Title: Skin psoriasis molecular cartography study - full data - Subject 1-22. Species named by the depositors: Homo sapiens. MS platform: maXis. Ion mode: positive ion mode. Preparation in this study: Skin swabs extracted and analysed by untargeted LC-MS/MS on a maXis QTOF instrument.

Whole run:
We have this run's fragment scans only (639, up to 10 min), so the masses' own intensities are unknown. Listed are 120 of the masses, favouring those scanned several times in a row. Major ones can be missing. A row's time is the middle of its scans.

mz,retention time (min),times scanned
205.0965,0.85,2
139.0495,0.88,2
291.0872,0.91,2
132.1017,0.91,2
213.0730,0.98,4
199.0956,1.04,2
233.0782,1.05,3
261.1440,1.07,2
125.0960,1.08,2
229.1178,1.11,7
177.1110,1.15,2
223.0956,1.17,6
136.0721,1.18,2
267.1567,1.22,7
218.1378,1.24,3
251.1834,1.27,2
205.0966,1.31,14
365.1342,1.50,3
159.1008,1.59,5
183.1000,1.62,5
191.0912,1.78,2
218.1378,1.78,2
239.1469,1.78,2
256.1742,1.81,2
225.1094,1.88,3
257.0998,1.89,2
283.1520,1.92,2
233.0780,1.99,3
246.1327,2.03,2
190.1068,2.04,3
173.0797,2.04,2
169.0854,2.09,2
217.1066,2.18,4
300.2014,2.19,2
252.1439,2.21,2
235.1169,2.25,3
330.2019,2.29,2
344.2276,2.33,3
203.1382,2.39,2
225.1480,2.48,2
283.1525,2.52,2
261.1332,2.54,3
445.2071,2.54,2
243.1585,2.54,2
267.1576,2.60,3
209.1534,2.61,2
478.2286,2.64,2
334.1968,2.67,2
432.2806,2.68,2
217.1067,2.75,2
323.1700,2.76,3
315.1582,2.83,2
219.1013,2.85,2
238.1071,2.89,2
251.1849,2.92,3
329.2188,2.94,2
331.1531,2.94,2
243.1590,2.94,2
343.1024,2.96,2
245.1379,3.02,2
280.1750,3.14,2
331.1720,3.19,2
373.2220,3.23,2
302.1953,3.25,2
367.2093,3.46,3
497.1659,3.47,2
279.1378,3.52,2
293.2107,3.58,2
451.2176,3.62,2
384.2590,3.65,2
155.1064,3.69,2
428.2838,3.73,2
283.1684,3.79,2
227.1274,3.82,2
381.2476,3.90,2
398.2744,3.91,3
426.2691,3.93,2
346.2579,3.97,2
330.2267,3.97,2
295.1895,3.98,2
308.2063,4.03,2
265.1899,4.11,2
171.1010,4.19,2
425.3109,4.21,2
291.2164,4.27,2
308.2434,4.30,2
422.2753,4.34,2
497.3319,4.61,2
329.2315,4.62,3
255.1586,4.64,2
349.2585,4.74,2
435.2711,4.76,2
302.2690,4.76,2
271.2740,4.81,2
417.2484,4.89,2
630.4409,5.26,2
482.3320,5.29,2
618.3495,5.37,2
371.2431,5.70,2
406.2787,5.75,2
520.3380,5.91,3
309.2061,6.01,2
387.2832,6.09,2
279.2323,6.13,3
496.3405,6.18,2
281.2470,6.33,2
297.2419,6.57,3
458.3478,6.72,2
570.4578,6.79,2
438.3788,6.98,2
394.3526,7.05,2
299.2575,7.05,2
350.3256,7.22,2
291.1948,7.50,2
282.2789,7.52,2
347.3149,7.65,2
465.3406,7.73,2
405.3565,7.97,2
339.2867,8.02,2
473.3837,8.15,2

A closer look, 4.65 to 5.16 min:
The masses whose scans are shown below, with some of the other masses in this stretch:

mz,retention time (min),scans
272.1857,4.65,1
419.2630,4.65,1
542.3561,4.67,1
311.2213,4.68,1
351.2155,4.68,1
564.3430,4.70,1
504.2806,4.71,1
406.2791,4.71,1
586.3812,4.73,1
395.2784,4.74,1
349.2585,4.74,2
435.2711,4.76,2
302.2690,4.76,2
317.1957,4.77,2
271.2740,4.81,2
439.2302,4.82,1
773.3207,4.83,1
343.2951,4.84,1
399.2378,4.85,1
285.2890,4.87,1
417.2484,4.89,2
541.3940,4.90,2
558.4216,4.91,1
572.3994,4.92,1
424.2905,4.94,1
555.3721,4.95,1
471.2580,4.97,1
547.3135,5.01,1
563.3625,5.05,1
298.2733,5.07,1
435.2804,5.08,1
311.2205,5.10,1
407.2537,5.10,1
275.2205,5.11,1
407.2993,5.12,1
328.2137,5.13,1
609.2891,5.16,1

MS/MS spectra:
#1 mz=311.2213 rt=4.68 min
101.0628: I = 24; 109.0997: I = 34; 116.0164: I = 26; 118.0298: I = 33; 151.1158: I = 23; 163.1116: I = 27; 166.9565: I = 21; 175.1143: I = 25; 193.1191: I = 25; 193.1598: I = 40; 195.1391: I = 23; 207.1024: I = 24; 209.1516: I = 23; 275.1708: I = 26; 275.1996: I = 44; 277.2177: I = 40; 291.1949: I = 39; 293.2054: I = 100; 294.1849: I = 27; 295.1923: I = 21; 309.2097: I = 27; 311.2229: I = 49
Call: Ion C18H31O4+, likely [M+H]+ of C18H30O4; structure open. Much of the strong signal is not assigned to this ion.

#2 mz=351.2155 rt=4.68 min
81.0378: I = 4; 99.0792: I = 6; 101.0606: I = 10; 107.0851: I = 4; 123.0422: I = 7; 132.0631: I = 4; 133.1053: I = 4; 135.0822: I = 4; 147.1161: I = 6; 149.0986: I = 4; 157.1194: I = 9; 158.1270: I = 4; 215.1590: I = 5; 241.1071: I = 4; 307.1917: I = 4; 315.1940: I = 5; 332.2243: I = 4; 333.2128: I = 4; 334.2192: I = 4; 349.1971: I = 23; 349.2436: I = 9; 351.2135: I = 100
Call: Ion formula C18H32NaO5+; adduct and structure open. Another ion of the same compound would help confirm this.

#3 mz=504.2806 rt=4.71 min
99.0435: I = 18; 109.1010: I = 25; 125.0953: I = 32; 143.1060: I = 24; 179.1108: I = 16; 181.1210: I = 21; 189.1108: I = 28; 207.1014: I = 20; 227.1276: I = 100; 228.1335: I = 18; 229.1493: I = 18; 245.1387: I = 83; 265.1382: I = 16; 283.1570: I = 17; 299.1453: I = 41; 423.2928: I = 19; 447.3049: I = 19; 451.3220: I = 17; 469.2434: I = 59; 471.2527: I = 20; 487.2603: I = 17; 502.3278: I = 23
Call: Mass differences fit H2O + NH3 to 469.2434. Low-mass fragments fit 109.1010 C8H13+.

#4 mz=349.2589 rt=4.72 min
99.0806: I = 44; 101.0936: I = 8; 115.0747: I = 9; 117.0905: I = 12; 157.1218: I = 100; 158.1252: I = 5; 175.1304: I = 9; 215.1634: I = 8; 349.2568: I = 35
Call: Ion formula C18H37O6+; adduct and structure open. Estimated probability 0.95.
Peaks: 349.2568 = C18H37O6+ (precursor) | 215.1634 = C12H23O3+ loss of C6H14O3 | 157.1218 = C9H17O2+ loss of C9H20O4 | 117.0905 = C6H13O2+ | 115.0747 = C6H11O2+ | 99.0806 = C6H11O+

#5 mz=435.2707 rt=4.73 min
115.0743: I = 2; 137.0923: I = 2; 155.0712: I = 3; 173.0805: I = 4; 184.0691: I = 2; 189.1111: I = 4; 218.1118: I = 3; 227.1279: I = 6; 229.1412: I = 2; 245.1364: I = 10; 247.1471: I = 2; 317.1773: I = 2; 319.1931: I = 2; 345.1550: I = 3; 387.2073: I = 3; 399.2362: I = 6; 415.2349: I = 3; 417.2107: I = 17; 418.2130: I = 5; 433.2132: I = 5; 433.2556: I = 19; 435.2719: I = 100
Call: Best ion formula, uncertain: C23H40NaO6+. Another ion of the same compound would help confirm this.

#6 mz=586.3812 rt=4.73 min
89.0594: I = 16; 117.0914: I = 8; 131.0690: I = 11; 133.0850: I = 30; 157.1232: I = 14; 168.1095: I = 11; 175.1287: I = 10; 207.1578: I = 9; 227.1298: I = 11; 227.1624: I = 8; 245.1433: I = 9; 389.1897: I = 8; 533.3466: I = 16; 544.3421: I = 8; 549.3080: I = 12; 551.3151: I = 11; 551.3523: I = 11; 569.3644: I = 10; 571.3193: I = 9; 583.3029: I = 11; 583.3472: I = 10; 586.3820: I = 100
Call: Low-mass fragments fit 157.1232 C9H17O2+, 117.0914 C6H13O2+, 89.0594 C4H9O2+.

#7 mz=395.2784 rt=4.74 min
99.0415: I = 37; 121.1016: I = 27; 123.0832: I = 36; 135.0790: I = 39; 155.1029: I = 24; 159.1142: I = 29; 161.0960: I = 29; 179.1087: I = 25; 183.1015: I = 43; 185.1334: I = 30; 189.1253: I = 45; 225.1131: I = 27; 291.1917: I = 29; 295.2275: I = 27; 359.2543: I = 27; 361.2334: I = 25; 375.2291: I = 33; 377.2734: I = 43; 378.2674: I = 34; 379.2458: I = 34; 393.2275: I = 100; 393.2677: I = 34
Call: Low-mass fragments fit 121.1016 C9H13+.

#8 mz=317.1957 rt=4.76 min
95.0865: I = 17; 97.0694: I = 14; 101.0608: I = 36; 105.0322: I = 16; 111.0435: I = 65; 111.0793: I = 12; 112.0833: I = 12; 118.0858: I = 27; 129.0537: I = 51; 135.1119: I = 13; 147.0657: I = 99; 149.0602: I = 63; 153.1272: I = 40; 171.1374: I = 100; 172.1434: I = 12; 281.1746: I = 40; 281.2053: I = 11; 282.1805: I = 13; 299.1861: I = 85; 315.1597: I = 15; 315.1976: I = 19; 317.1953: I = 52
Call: Ion C16H29O6+, likely [M+H]+ of C16H28O6; structure open. Estimated probability 0.92.
Peaks: 317.1953 = C16H29O6+ (precursor) | 299.1861 = C16H27O5+ loss of H2O | 281.1746 = C16H25O4+ loss of 2 H2O | 171.1374 = C10H19O2+ loss of C6H10O4 | 153.1272 = C10H17O+ loss of C6H12O5 | 149.0602 = C9H9O2+ | 147.0657 = C6H11O4+ loss of C10H18O2 | 129.0537 = C6H9O3+ loss of C10H20O3 | 111.0793 = C7H11O+ | 111.0435 = C6H7O2+ | 105.0322 = C7H5O+ | 95.0865 = C7H11+
Ranked candidates for C16H28O6 [M+H]+: O=C(O)CCCCCCCCCOC(=O)CCCCC(=O)O (in silico), p=13% | CCCCCCCC(CC(=O)O)OC(=O)CCCCC(=O)O (in silico), p=4% | 2-hydroxy-2-(5-hydroxynonan-5-yl)-1,3-dioxonane-4,9-dione, CCCCC(O)(CCCC)C1(O)OC(=O)CCCCC(=O)O1, p=4% | not listed, p=79%

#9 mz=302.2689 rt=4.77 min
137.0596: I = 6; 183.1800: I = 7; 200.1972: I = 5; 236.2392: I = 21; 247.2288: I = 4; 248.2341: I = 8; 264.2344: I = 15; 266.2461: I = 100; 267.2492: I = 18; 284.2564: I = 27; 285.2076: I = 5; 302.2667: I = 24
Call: Best ion formula, uncertain: C17H36NO3+. This scan alone may not settle the call. Estimated probability 0.78.
Peaks: 302.2667 = C17H36NO3+ (precursor) | 284.2564 = C17H34NO2+ loss of H2O | 266.2461 = C17H32NO+ loss of 2 H2O

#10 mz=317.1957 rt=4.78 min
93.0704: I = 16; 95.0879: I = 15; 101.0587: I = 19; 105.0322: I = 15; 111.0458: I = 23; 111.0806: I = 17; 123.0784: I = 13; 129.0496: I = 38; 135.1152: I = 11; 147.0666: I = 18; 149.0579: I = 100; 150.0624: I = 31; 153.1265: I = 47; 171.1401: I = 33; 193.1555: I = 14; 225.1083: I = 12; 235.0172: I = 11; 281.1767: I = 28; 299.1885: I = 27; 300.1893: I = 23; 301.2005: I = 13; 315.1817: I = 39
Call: Low-mass fragments fit 93.0704 C7H9+.

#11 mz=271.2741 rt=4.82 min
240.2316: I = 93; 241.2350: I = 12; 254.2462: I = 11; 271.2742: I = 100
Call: Ion C16H35N2O+, likely [M+H]+ of C16H34N2O; structure open. Estimated probability 1.00.
Peaks: 271.2742 = C16H35N2O+ (precursor) | 254.2462 = C16H32NO+ loss of NH3 | 240.2316 = C15H30NO+ loss of CH5N

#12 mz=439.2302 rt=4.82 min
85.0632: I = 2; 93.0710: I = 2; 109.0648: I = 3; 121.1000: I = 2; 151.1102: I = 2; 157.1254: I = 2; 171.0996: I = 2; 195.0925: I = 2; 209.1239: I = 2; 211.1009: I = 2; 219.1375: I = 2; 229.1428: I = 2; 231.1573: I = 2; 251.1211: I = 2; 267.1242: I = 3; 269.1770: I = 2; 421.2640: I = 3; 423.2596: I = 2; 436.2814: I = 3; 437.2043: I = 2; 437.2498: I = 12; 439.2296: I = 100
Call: Best ion formula, uncertain: C21H36NaO8+. Another ion of the same compound would help confirm this.

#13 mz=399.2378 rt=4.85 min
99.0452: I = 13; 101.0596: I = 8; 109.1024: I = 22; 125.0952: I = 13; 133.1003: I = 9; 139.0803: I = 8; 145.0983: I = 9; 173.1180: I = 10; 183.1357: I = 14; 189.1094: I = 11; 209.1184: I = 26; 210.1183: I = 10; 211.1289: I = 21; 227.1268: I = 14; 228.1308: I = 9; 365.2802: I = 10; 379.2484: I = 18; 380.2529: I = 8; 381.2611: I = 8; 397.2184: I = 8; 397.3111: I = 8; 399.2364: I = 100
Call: Best ion formula, uncertain: C21H35O7+. This scan alone may not settle the call.

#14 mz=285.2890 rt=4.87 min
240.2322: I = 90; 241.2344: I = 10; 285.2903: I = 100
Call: Ion C17H37N2O+, likely [M+H]+ of C17H36N2O; structure open. This scan alone may not settle the call. Estimated probability 0.89.
Peaks: 285.2903 = C17H37N2O+ (precursor) | 240.2322 = C15H30NO+ loss of C2H7N

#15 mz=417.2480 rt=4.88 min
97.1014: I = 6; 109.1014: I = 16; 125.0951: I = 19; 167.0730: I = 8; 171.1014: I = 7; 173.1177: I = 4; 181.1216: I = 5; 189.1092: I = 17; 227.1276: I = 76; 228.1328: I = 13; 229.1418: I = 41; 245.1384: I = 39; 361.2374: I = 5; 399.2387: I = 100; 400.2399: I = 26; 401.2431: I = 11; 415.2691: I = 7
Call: Best ion formula, uncertain: C21H37O8+. Another ion of the same compound would help confirm this. Estimated probability 0.74.
Peaks: 399.2387 = C21H35O7+ loss of H2O | 245.1384 = C12H21O5+ loss of C9H16O3 | 229.1418 = C12H21O4+ loss of C9H16O4 | 227.1276 = C12H19O4+ loss of C9H18O4 | 181.1216 = C11H17O2+ | 173.1177 = C9H17O3+ | 171.1014 = C9H15O3+ | 125.0951 = C8H13O+ | 109.1014 = C8H13+ | 97.1014 = C7H13+

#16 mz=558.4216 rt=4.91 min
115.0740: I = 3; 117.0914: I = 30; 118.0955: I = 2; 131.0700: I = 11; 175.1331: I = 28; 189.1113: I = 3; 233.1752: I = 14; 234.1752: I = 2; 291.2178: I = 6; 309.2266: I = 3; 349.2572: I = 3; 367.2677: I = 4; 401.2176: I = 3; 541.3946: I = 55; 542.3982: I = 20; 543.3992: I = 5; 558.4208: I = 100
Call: [M+NH4]+ of C27H56O10; a weak lead is PPG (9), CC(O)COC(C)COC(C)COC(C)COC(C)COC(C)COC(C)COC(C)COC(C)CO or something close to it. Estimated probability 0.56.
Peaks: 558.4208 = C27H60NO10+ (precursor) | 541.3946 = C27H57O10+ loss of NH3 | 367.2677 = C18H39O7+ loss of C9H21NO3 | 309.2266 = C15H33O6+ | 291.2178 = C15H31O5+ | 233.1752 = C12H25O4+ | 189.1113 = C9H17O4+ | 175.1331 = C9H19O3+ | 131.0700 = C6H11O3+ | 117.0914 = C6H13O2+ | 115.0740 = C6H11O2+
Ranked candidates for C27H56O10 [M+NH4]+: PPG (9), CC(O)COC(C)COC(C)COC(C)COC(C)COC(C)COC(C)COC(C)COC(C)CO, p=47% | not listed, p=53%

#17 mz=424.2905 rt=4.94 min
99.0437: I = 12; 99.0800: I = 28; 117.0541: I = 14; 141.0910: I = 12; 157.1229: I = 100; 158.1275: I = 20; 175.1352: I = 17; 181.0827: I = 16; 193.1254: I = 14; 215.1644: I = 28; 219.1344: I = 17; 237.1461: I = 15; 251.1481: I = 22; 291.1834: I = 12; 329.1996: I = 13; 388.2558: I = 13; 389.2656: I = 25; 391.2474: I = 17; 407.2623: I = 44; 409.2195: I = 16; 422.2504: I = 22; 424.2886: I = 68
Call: Ion C20H42NO8+, likely [M+NH4]+ of C20H38O8; structure open. This scan alone may not settle the call. Estimated probability 0.91.
Peaks: 424.2886 = C20H42NO8+ (precursor) | 407.2623 = C20H39O8+ loss of NH3 | 291.1834 = C17H25NO3+• | 251.1481 = C11H23O6+ loss of C9H19NO2 | 215.1644 = C12H23O3+ | 175.1352 = C12H17N+• | 157.1229 = C9H17O2+ | 141.0910 = C8H13O2+ | 117.0541 = C5H9O3+ | 99.0800 = C6H11O+ | 99.0437 = C5H7O2+

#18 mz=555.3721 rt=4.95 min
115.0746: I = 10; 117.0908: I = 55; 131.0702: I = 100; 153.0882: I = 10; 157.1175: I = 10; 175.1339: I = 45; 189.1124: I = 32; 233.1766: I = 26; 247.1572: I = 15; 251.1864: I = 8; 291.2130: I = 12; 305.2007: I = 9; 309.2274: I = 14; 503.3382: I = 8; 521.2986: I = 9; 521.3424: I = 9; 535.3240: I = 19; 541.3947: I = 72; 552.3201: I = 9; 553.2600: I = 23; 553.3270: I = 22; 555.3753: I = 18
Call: Best ion formula, uncertain: C27H55O11+. Another ion of the same compound would help confirm this.

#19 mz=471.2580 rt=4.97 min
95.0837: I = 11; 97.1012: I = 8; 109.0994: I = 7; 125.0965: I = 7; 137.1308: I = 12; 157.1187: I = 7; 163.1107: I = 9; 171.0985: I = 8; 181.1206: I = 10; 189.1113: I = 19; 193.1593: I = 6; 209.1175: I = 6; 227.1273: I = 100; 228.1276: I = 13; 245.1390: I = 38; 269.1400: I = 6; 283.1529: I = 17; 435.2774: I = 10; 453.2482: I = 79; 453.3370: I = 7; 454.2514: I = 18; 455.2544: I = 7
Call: Best ion formula, uncertain: C24H39O9+. Estimated probability 0.61.
Peaks: 453.2482 = C24H37O8+ loss of H2O | 283.1529 = C15H23O5+ loss of C9H16O4 | 245.1390 = C12H21O5+ | 227.1273 = C12H19O4+ | 209.1175 = C12H17O3+ | 193.1593 = C13H21O+ | 189.1113 = C9H17O4+ | 181.1206 = C11H17O2+ | 163.1107 = C11H15O+ | 125.0965 = C8H13O+ | 97.1012 = C7H13+

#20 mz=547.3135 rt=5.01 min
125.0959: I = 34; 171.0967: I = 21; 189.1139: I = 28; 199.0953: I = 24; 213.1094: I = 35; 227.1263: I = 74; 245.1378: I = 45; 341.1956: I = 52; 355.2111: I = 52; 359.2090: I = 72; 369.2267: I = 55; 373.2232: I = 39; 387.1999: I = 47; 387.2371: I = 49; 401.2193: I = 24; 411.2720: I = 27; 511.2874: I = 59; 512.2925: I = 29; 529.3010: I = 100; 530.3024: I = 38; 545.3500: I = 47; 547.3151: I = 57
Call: Best ion formula, uncertain: C27H47O11+. Estimated probability 0.59.
Peaks: 547.3151 = C27H47O11+ (precursor) | 529.3010 = C27H45O10+ loss of H2O | 511.2874 = C27H43O9+ loss of 2 H2O | 411.2720 = C23H39O6+ loss of C4H8O5 | 401.2193 = C20H33O8+ loss of C7H14O3 | 387.2371 = C20H35O7+ loss of C7H12O4 | 387.1999 = C19H31O8+ loss of C8H16O3 | 373.2232 = C19H33O7+ loss of C8H14O4 | 369.2267 = C20H33O6+ loss of C7H14O5 | 355.2111 = C19H31O6+ loss of C8H16O5 | 341.1956 = C18H29O6+ | 245.1378 = C12H21O5+ | 227.1263 = C12H19O4+ | 199.0953 = C10H15O4+ | 125.0959 = C8H13O+

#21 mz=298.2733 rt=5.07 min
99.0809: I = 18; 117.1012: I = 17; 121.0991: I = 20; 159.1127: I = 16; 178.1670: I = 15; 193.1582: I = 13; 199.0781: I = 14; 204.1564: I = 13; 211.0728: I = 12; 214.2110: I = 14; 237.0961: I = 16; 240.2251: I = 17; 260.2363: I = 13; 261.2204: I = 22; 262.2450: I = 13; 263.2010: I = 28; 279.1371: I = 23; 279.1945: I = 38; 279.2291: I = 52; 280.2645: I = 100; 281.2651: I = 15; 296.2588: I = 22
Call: Ion formula C18H36NO2+; adduct and structure open. Much of the strong signal is not assigned to this ion.

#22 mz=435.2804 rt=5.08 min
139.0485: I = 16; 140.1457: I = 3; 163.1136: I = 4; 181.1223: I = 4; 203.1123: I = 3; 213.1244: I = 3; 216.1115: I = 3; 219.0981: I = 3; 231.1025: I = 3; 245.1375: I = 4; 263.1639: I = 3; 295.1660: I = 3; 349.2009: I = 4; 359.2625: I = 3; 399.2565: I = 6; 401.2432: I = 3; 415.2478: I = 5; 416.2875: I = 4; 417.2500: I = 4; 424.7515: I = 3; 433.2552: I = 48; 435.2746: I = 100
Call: Mass differences fit 2 H2O to 399.2565.

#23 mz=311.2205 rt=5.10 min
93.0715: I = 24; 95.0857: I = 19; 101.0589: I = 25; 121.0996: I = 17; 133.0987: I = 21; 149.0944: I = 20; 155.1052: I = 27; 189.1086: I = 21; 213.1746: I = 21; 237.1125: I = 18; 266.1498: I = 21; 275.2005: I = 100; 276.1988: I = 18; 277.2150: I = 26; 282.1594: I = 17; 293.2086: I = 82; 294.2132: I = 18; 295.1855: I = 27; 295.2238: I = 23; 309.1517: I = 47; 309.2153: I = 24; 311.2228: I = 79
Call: Ion C18H31O4+, likely [M+H]+ of C18H30O4; structure open.

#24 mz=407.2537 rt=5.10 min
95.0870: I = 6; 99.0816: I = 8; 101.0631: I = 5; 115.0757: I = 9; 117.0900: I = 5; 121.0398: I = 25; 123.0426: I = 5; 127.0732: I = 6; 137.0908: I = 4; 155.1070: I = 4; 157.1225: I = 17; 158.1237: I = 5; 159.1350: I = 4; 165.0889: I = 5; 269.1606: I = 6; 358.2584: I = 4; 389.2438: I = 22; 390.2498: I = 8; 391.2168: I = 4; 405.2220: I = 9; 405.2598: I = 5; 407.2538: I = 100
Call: Mass differences fit H2O to 389.2438. Low-mass fragments fit 155.1070 C9H15O2+, 115.0757 C6H11O2+.

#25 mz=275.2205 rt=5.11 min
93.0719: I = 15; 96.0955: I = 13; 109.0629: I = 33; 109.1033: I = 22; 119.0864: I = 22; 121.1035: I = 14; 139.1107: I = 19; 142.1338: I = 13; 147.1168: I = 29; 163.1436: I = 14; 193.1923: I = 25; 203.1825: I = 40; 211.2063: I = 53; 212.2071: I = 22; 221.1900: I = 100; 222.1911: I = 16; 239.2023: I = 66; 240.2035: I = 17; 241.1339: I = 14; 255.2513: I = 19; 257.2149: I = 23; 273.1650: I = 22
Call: Best ion formula, uncertain: C15H31O4+. Much of the strong signal is not assigned to this ion.

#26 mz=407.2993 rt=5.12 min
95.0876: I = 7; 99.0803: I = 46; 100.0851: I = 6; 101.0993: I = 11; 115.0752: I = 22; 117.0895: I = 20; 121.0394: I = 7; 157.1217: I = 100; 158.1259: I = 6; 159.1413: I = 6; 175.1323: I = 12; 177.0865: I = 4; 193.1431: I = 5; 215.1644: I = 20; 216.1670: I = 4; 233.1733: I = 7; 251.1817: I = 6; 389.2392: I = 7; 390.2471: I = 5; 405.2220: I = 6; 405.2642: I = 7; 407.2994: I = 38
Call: Ion C21H43O7+, likely [M+H]+ of C21H42O7; structure open. Estimated probability 0.88. Likely class: Organooxygen compounds.
Peaks: 407.2994 = C21H43O7+ (precursor) | 233.1733 = C12H25O4+ loss of C9H18O3 | 215.1644 = C12H23O3+ loss of C9H20O4 | 193.1431 = C9H21O4+ | 175.1323 = C9H19O3+ | 157.1217 = C9H17O2+ | 117.0895 = C6H13O2+ | 115.0752 = C6H11O2+ | 99.0803 = C6H11O+
Ranked candidates for C21H42O7 [M+H]+: C=CCOCC(C)OCC(C)OCC(C)OCC(C)OCC(C)OCC(C)O, p=45% | not listed, p=55%

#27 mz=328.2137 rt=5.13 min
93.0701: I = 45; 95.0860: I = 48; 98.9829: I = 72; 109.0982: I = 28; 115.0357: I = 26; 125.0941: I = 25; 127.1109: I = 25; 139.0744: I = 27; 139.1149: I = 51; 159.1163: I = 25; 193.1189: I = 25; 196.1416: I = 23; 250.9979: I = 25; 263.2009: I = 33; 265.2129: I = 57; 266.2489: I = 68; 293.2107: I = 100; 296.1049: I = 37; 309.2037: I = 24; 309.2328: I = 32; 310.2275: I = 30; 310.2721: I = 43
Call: Best ion formula, uncertain: C17H30NO5+. This scan alone may not settle the call. Much of the strong signal is not assigned to this ion.

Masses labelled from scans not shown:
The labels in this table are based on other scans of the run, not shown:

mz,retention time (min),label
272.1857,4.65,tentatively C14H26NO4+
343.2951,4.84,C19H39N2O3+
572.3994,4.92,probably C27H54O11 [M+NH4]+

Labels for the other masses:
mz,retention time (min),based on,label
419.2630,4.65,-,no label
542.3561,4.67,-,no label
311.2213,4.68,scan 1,probably C18H30O4 [M+H]+ (the spectrum may be mixed)
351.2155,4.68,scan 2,probably C18H32NaO5+
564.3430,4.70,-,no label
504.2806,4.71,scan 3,no label
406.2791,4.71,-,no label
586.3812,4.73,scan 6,no label
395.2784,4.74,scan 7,no label
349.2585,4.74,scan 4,C18H37O6+
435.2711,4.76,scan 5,tentatively C23H40NaO6+
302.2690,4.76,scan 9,tentatively C17H36NO3+
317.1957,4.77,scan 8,probably C16H28O6 [M+H]+
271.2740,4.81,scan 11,probably C16H34N2O [M+H]+
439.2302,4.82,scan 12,tentatively C21H36NaO8+
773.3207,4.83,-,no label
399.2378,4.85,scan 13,tentatively C21H35O7+
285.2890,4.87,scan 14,probably C17H36N2O [M+H]+
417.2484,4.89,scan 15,tentatively C21H37O8+
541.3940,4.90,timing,"probably [M+H]+ of the molecule that gives 558.4216 (tentatively PPG (9) or an isomer), usually a lab contaminant"
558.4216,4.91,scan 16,"tentatively PPG (9) or an isomer, C27H56O10 [M+NH4]+, usually a lab contaminant"
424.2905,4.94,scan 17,probably C20H38O8 [M+NH4]+
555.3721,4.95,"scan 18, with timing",probably [M+H]+ of the molecule that gives 572.3994 (C27H54O11)
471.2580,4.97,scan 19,tentatively C24H39O9+
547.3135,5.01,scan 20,tentatively C27H47O11+
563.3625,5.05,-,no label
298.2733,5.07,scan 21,probably C18H36NO2+ (the spectrum may be mixed)
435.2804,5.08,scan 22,no label
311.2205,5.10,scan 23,probably C18H30O4 [M+H]+
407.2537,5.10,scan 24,no label
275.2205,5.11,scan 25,tentatively C15H31O4+ (the spectrum may be mixed)
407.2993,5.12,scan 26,probably C21H42O7 [M+H]+
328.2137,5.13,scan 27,tentatively C17H30NO5+ (the spectrum may be mixed)
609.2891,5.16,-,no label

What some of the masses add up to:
- At 4.91 min, 2 masses probably come from one molecule, tentatively PPG (9) or an isomer (C27H56O10), usually a lab contaminant: 558.4216 [M+NH4]+ and 541.3940 [M+H]+.
- At 4.92 min, 2 masses probably come from one molecule, C27H54O11: 572.3994 [M+NH4]+ and 555.3721 [M+H]+.